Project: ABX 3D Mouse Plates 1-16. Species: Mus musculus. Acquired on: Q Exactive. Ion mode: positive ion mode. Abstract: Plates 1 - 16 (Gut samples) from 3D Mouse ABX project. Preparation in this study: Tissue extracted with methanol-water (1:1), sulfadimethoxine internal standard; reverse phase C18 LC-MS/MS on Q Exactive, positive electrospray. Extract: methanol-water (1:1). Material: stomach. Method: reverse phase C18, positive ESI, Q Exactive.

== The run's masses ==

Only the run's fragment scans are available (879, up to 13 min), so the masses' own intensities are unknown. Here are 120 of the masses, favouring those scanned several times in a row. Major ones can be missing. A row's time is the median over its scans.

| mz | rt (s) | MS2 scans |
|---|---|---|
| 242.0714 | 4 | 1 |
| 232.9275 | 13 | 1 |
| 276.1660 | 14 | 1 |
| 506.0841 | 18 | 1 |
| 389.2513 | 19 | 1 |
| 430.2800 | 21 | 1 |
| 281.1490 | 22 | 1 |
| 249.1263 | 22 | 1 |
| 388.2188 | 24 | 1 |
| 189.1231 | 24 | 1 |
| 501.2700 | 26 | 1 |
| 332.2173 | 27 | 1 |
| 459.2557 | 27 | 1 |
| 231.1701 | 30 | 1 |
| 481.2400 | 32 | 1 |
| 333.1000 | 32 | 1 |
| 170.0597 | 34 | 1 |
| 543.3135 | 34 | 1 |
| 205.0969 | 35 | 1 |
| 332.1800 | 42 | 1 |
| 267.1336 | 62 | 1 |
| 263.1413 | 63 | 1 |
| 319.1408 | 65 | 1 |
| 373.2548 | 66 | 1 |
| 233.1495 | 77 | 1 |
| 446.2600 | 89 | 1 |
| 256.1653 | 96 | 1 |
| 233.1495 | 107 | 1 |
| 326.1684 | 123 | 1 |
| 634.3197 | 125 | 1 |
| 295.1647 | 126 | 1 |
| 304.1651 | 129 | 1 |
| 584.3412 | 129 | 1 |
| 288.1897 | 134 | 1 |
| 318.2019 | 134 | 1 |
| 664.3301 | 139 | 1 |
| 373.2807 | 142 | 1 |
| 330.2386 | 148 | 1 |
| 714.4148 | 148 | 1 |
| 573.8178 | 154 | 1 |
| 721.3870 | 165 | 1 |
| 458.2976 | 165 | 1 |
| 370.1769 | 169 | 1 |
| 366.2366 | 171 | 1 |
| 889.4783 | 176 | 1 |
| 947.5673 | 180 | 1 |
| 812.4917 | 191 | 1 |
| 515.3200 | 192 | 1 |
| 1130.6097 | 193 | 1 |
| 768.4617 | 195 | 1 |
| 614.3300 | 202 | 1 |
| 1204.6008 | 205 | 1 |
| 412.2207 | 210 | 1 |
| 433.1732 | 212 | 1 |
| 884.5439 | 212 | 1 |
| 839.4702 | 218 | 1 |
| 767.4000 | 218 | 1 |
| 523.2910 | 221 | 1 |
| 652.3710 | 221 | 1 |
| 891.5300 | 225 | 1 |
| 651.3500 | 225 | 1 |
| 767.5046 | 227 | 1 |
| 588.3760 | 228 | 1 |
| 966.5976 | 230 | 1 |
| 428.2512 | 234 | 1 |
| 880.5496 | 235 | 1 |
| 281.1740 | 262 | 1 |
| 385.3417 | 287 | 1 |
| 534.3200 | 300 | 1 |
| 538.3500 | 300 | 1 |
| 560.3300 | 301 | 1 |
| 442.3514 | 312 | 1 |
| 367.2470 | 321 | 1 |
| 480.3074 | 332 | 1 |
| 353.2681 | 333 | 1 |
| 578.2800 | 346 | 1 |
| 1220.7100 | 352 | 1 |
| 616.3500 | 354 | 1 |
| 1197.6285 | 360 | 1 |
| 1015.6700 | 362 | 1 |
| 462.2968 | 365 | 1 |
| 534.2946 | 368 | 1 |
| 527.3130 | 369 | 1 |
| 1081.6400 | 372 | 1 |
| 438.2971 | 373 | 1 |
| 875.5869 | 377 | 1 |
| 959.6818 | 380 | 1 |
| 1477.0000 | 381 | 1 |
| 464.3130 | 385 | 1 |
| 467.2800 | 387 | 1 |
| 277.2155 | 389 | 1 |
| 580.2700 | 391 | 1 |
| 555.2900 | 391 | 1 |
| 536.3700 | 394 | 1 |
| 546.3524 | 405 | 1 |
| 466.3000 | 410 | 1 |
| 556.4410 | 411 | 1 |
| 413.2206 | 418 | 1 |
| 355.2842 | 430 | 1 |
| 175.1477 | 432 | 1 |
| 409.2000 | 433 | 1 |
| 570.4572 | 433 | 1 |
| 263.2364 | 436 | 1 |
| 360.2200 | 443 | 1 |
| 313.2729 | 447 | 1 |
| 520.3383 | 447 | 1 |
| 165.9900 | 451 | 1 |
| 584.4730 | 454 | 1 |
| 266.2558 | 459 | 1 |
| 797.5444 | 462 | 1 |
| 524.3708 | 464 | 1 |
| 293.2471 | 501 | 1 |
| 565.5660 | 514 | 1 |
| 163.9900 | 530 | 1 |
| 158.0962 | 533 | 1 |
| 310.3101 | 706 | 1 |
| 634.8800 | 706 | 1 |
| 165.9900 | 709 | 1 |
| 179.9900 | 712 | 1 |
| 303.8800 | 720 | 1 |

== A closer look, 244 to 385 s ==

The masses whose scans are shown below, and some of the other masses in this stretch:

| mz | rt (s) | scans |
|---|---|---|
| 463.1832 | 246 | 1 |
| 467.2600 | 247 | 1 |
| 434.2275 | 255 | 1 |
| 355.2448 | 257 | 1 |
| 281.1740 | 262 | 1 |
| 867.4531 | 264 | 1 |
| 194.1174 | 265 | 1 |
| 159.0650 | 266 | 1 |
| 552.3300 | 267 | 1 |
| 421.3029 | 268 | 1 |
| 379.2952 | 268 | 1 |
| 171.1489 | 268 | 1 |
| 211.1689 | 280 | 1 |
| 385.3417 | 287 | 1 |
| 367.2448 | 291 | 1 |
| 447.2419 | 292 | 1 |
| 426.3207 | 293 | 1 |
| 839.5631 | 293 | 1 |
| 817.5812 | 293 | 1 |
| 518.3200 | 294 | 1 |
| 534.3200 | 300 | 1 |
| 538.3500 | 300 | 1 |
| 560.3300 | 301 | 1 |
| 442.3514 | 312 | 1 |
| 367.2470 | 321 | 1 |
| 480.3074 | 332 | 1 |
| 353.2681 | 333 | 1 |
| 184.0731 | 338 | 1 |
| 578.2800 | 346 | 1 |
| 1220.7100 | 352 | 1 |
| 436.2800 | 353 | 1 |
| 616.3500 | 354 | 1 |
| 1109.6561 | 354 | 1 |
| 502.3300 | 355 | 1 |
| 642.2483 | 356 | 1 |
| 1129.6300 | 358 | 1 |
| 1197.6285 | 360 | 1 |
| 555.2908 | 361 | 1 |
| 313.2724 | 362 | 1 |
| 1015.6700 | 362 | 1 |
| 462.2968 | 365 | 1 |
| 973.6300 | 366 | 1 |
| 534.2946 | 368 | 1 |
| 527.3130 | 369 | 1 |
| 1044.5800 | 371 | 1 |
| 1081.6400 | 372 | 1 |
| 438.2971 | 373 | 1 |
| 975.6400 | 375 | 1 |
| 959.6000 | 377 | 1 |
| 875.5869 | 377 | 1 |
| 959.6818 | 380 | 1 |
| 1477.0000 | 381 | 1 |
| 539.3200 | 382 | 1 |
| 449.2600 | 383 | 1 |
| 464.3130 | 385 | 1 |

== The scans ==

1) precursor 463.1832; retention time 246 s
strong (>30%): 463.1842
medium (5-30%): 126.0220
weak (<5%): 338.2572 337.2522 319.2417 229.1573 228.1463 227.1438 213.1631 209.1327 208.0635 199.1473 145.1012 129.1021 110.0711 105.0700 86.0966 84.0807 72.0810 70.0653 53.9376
Tentatively Diferuloyl putrescine, COc1cc(C=CC(=O)NCCCCNC(=O)C=Cc2ccc(O)c(OC)c2)ccc1O (C24H28N2O6, [M+Na]+). A better scan would help confirm this. (p = 0.61).
Possible structures for C24H28N2O6 [M+Na]+ (probability):
  Diferuloyl putrescine, COc1cc(C=CC(=O)NCCCCNC(=O)C=Cc2ccc(O)c(OC)c2)ccc1O, p=0.61
  COc1ccc(C=CC(=O)NCCCCNC(=O)C=Cc2ccc(OC)c(O)c2)cc1O, p=0.04
  not listed, p=0.35

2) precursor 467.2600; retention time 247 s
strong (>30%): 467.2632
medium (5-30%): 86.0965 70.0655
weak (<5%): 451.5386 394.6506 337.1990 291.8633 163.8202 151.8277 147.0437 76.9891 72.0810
Ion C24H36N4NaO4+, likely [M+Na]+ of C24H36N4O4; structure open. Another ion of the same compound would help confirm this. (p = 0.79)

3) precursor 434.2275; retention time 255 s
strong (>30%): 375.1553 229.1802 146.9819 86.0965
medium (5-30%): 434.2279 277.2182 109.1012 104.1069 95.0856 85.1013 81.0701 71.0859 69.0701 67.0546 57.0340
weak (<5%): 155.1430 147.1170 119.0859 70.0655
Losses from the precursor: C3H9N to 375.1553. Fragment formulas: 229.1802 C13H25O3+, 146.9819 C2H5NaO4P+. Probably LPC 10:0, C18H38NO7P, as [M+Na]+. (p = 0.80)

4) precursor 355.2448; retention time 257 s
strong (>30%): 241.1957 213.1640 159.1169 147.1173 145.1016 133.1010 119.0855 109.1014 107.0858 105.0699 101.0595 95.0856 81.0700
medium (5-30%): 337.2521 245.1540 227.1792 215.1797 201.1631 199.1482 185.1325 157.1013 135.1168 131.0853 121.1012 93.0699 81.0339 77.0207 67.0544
By mass alone: 159.1169 C12H15+, 145.1016 C11H13+, 107.0858 C8H11+, 105.0699 C8H9+, 95.0856 C7H11+. Candidate ion formulas, none certain: C18H36NaO5+, score 0.09.

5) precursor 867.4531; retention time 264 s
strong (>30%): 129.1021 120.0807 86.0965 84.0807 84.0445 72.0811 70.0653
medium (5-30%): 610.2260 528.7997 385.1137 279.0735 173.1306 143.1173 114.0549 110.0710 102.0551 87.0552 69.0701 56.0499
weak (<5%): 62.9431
By mass alone: 129.1021 C6H13N2O+, 120.0807 C8H10N+, 86.0965 C5H12N+, 84.0807 C5H10N+, 72.0811 C4H10N+. Often a marker: 120.0807 (phenylalanine immonium), 86.0965 (leucine or isoleucine immonium), 84.0807 (lysine or pipecolate immonium); isomers are possible.

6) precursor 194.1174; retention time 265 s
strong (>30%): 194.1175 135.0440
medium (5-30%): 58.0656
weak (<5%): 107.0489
Losses from the precursor: C3H9N to 135.0440. Assigned product ions: 135.0440 C8H7O2+, 107.0489 C7H7O+, 58.0656 C3H8N+. Tentatively (4-carboxyphenyl)methyl-trimethylazanium, C[N+](C)(C)Cc1ccc(C(=O)O)cc1 (C11H16NO2, [M]+). (p = 0.58).
Possible structures for C11H16NO2 [M]+ (probability):
  (4-carboxyphenyl)methyl-trimethylazanium, C[N+](C)(C)Cc1ccc(C(=O)O)cc1, p=0.58
  (3-carboxyphenyl)methyl-trimethylazanium, C[N+](C)(C)Cc1cccc(C(=O)O)c1, p=0.06
  not listed, p=0.36

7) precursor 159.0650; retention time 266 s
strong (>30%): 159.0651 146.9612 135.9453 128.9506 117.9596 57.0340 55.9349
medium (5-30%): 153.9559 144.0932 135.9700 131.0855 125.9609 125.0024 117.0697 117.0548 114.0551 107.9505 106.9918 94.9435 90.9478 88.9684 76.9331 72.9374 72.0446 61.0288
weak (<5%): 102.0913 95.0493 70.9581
Assigned product ions: 61.0288 C2H5O2+, 57.0340 C3H5O+. Ion C7H11O4+, likely [M+H]+ of C7H10O4; structure open.

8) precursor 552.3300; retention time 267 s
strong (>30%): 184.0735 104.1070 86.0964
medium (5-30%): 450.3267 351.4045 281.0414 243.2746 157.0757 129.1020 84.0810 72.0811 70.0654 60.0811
Assigned ions: 184.0735 C5H15NO4P+, 104.1070 C5H14NO+, 86.0964 C5H12N+, 84.0810 C5H10N+, 72.0811 C4H10N+, 70.0654 C4H8N+. Tentatively the lipid LPC 18:2;O2 (C26H50NO9P, [M+H]+). (p = 0.88)

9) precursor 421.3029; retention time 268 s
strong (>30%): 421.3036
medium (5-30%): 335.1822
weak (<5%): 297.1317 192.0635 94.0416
The ion is C22H42N2NaO4+. Another ion of the same compound would help confirm this.

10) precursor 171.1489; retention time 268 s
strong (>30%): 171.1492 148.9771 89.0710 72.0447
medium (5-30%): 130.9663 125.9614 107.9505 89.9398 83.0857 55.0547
Fragments: 89.0710 C3H9N2O+, 83.0857 C6H11+, 72.0447 C3H6NO+, 55.0547 C4H7+. Tentatively 3-Cyclohexyl-1,1-dimethylurea, CN(C)C(=O)NC1CCCCC1 or a related isomer (C9H18N2O, [M+H]+). (p = 0.64).
Possible structures for C9H18N2O [M+H]+ (probability):
  3-Cyclohexyl-1,1-dimethylurea, CN(C)C(=O)NC1CCCCC1, p=0.35
  not listed, p=0.65

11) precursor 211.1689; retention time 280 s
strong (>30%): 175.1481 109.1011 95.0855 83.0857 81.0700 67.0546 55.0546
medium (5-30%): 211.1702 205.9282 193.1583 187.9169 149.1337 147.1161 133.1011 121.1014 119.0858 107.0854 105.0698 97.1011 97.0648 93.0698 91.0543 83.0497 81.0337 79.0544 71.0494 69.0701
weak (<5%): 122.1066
Losses from the precursor: 2 H2O to 175.1481. Fragments: 95.0855 C7H11+, 81.0700 C6H9+. Probably FA 13:1;O, C13H24O3, as [M+H-H2O]+. (p = 0.73)

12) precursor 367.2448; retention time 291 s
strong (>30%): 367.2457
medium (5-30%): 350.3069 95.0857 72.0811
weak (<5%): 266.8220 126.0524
By mass alone: 95.0857 C7H11+, 72.0811 C4H10N+.

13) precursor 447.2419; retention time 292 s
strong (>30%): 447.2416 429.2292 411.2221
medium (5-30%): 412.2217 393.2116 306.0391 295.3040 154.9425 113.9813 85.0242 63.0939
Losses from the precursor: 2 H2O to 411.2221, 3 H2O to 393.2116.

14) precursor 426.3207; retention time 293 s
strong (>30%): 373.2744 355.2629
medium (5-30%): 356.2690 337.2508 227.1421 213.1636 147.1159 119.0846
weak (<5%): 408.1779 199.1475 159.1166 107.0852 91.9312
Fragment formulas: 373.2744 C24H37O3+, 355.2629 C24H35O2+, 227.1421 C16H19O+, 213.1636 C16H21+, 159.1166 C12H15+, 147.1159 C11H15+. Neutral formula C24H40O5 ([M+NH4]+); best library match cholic acid, SMILES C(=O)(O)CCC(C)C1CCC2C3C(O)CC4CC(O)CCC4(C)C3CC(O)C12C. (Steroids and steroid derivatives)

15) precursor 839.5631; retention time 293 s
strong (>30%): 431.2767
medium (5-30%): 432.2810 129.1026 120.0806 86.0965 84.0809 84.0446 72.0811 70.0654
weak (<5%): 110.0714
Comes out with scan 14, and together they fit one molecule, C24H40O5, as [M+NH4]+ there and [2M+Na]+ here. From this scan alone: By mass alone: 86.0965 C5H12N+, 84.0809 C5H10N+, 84.0446 C4H6NO+, 72.0811 C4H10N+, 70.0654 C4H8N+. Often a marker: 86.0965 (leucine or isoleucine immonium), 84.0809 (lysine or pipecolate immonium), 70.0654 (proline immonium); isomers are possible.

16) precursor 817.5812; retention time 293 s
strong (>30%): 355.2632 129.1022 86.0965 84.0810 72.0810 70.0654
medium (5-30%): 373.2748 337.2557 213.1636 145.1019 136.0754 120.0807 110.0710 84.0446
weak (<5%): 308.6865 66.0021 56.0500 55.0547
Comes out with scan 14, and together they fit one molecule, C24H40O5, as [M+NH4]+ there and [2M+H]+ here. From this scan alone: By mass alone: 129.1022 C6H13N2O+, 86.0965 C5H12N+, 84.0810 C5H10N+, 72.0810 C4H10N+, 70.0654 C4H8N+. Often a marker: 86.0965 (leucine or isoleucine immonium), 84.0810 (lysine or pipecolate immonium), 70.0654 (proline immonium); isomers are possible.

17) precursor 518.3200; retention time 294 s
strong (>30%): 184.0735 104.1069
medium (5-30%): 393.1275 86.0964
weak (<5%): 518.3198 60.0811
By mass alone: 104.1069 C5H14NO+, 86.0964 C5H12N+. Often a marker: 104.1069 (choline); isomers are possible. Candidate ion formulas, none certain: C24H50NNaO7P+, score 0.72. Top candidate: [M+Na]+ of C24H50NO7P.

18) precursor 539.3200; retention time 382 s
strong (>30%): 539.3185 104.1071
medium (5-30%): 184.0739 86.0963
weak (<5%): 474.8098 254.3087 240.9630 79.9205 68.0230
By mass alone: 104.1071 C5H14NO+, 86.0963 C5H12N+. Often a marker: 104.1071 (choline); isomers are possible.

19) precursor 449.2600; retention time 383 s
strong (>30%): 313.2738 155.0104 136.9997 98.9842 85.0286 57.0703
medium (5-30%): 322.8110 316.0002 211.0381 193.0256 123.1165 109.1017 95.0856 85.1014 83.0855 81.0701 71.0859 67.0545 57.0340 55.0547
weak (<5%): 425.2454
By mass alone: 95.0856 C7H11+, 85.0286 C4H5O2+, 81.0701 C6H9+, 57.0703 C4H9+, 57.0340 C3H5O+.

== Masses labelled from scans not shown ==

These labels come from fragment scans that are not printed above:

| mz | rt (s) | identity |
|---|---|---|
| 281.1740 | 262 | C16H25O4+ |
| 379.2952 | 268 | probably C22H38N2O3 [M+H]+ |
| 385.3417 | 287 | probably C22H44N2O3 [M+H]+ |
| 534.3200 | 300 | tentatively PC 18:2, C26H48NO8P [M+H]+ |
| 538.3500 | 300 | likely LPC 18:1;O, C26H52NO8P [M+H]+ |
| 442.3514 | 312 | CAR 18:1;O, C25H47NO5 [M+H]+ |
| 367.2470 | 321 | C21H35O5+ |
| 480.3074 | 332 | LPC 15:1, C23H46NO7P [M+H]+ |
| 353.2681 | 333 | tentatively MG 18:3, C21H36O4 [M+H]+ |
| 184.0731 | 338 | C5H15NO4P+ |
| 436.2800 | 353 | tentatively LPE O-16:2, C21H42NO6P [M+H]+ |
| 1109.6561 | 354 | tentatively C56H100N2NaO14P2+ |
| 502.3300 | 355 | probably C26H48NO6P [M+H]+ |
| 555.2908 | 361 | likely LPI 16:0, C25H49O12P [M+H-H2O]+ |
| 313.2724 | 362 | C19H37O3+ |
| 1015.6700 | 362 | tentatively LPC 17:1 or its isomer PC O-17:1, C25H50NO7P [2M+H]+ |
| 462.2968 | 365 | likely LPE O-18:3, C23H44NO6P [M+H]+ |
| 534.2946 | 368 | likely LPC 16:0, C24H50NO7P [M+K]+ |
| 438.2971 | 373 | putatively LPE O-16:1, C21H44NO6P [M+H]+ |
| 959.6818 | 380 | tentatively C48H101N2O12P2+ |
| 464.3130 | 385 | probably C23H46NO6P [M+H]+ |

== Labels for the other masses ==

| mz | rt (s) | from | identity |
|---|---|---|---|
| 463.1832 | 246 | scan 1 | tentatively Diferuloyl putrescine, C24H28N2O6 [M+Na]+ |
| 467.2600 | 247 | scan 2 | probably C24H36N4O4 [M+Na]+ |
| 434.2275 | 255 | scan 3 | likely LPC 10:0, C18H38NO7P [M+Na]+ |
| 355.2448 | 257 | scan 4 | not assigned |
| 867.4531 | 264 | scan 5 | not assigned |
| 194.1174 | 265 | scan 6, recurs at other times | tentatively (4-carboxyphenyl)methyl-trimethylazanium, C11H16NO2 [M]+, usually a lab contaminant (perhaps background, or a peak's tail) |
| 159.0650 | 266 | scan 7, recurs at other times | probably C7H10O4 [M+H]+ (perhaps background, or a peak's tail) |
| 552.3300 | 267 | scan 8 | tentatively LPC 18:2;O2, C26H50NO9P [M+H]+ |
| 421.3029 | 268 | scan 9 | probably C22H42N2NaO4+ |
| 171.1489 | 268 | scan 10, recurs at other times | tentatively 3-Cyclohexyl-1,1-dimethylurea or an isomer, C9H18N2O [M+H]+ (perhaps background, or a peak's tail) |
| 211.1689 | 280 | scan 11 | likely FA 13:1;O, C13H24O3 [M+H-H2O]+ |
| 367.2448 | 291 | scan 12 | not assigned |
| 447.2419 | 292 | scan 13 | not assigned |
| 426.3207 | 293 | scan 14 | putatively cholic acid, C24H40O5 [M+NH4]+ |
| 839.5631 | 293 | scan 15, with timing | probably [2M+Na]+ of the molecule that gives 426.3207 (putatively cholic acid) |
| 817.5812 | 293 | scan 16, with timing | probably [2M+H]+ of the molecule that gives 426.3207 (putatively cholic acid) |
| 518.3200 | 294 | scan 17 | not assigned |
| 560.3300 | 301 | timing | probably [M+Na]+ of the molecule that gives 538.3500 (likely LPC 18:1;O) |
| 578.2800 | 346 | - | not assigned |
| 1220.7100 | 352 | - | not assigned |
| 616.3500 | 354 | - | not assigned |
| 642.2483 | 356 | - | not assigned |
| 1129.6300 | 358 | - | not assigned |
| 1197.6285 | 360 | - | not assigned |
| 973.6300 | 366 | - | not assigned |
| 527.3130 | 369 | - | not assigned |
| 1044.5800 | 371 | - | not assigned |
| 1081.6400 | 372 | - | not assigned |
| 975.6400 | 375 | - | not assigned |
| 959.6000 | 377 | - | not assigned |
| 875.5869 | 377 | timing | probably [2M+H]+ of the molecule that gives 438.2971 (putatively LPE O-16:1) |
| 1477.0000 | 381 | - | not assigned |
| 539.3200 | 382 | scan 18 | not assigned |
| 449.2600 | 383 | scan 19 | not assigned |

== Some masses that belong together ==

- At 293 s, 3 masses probably come from one molecule, putatively cholic acid (C24H40O5): 426.3207 [M+NH4]+, 817.5812 [2M+H]+ and 839.5631 [2M+Na]+.
- At 300 s, 2 masses probably come from one molecule, likely LPC 18:1;O (C26H52NO8P): 538.3500 [M+H]+ and 560.3300 [M+Na]+.
- At 373 s, 2 masses probably come from one molecule, putatively LPE O-16:1 (C21H44NO6P): 438.2971 [M+H]+ and 875.5869 [2M+H]+.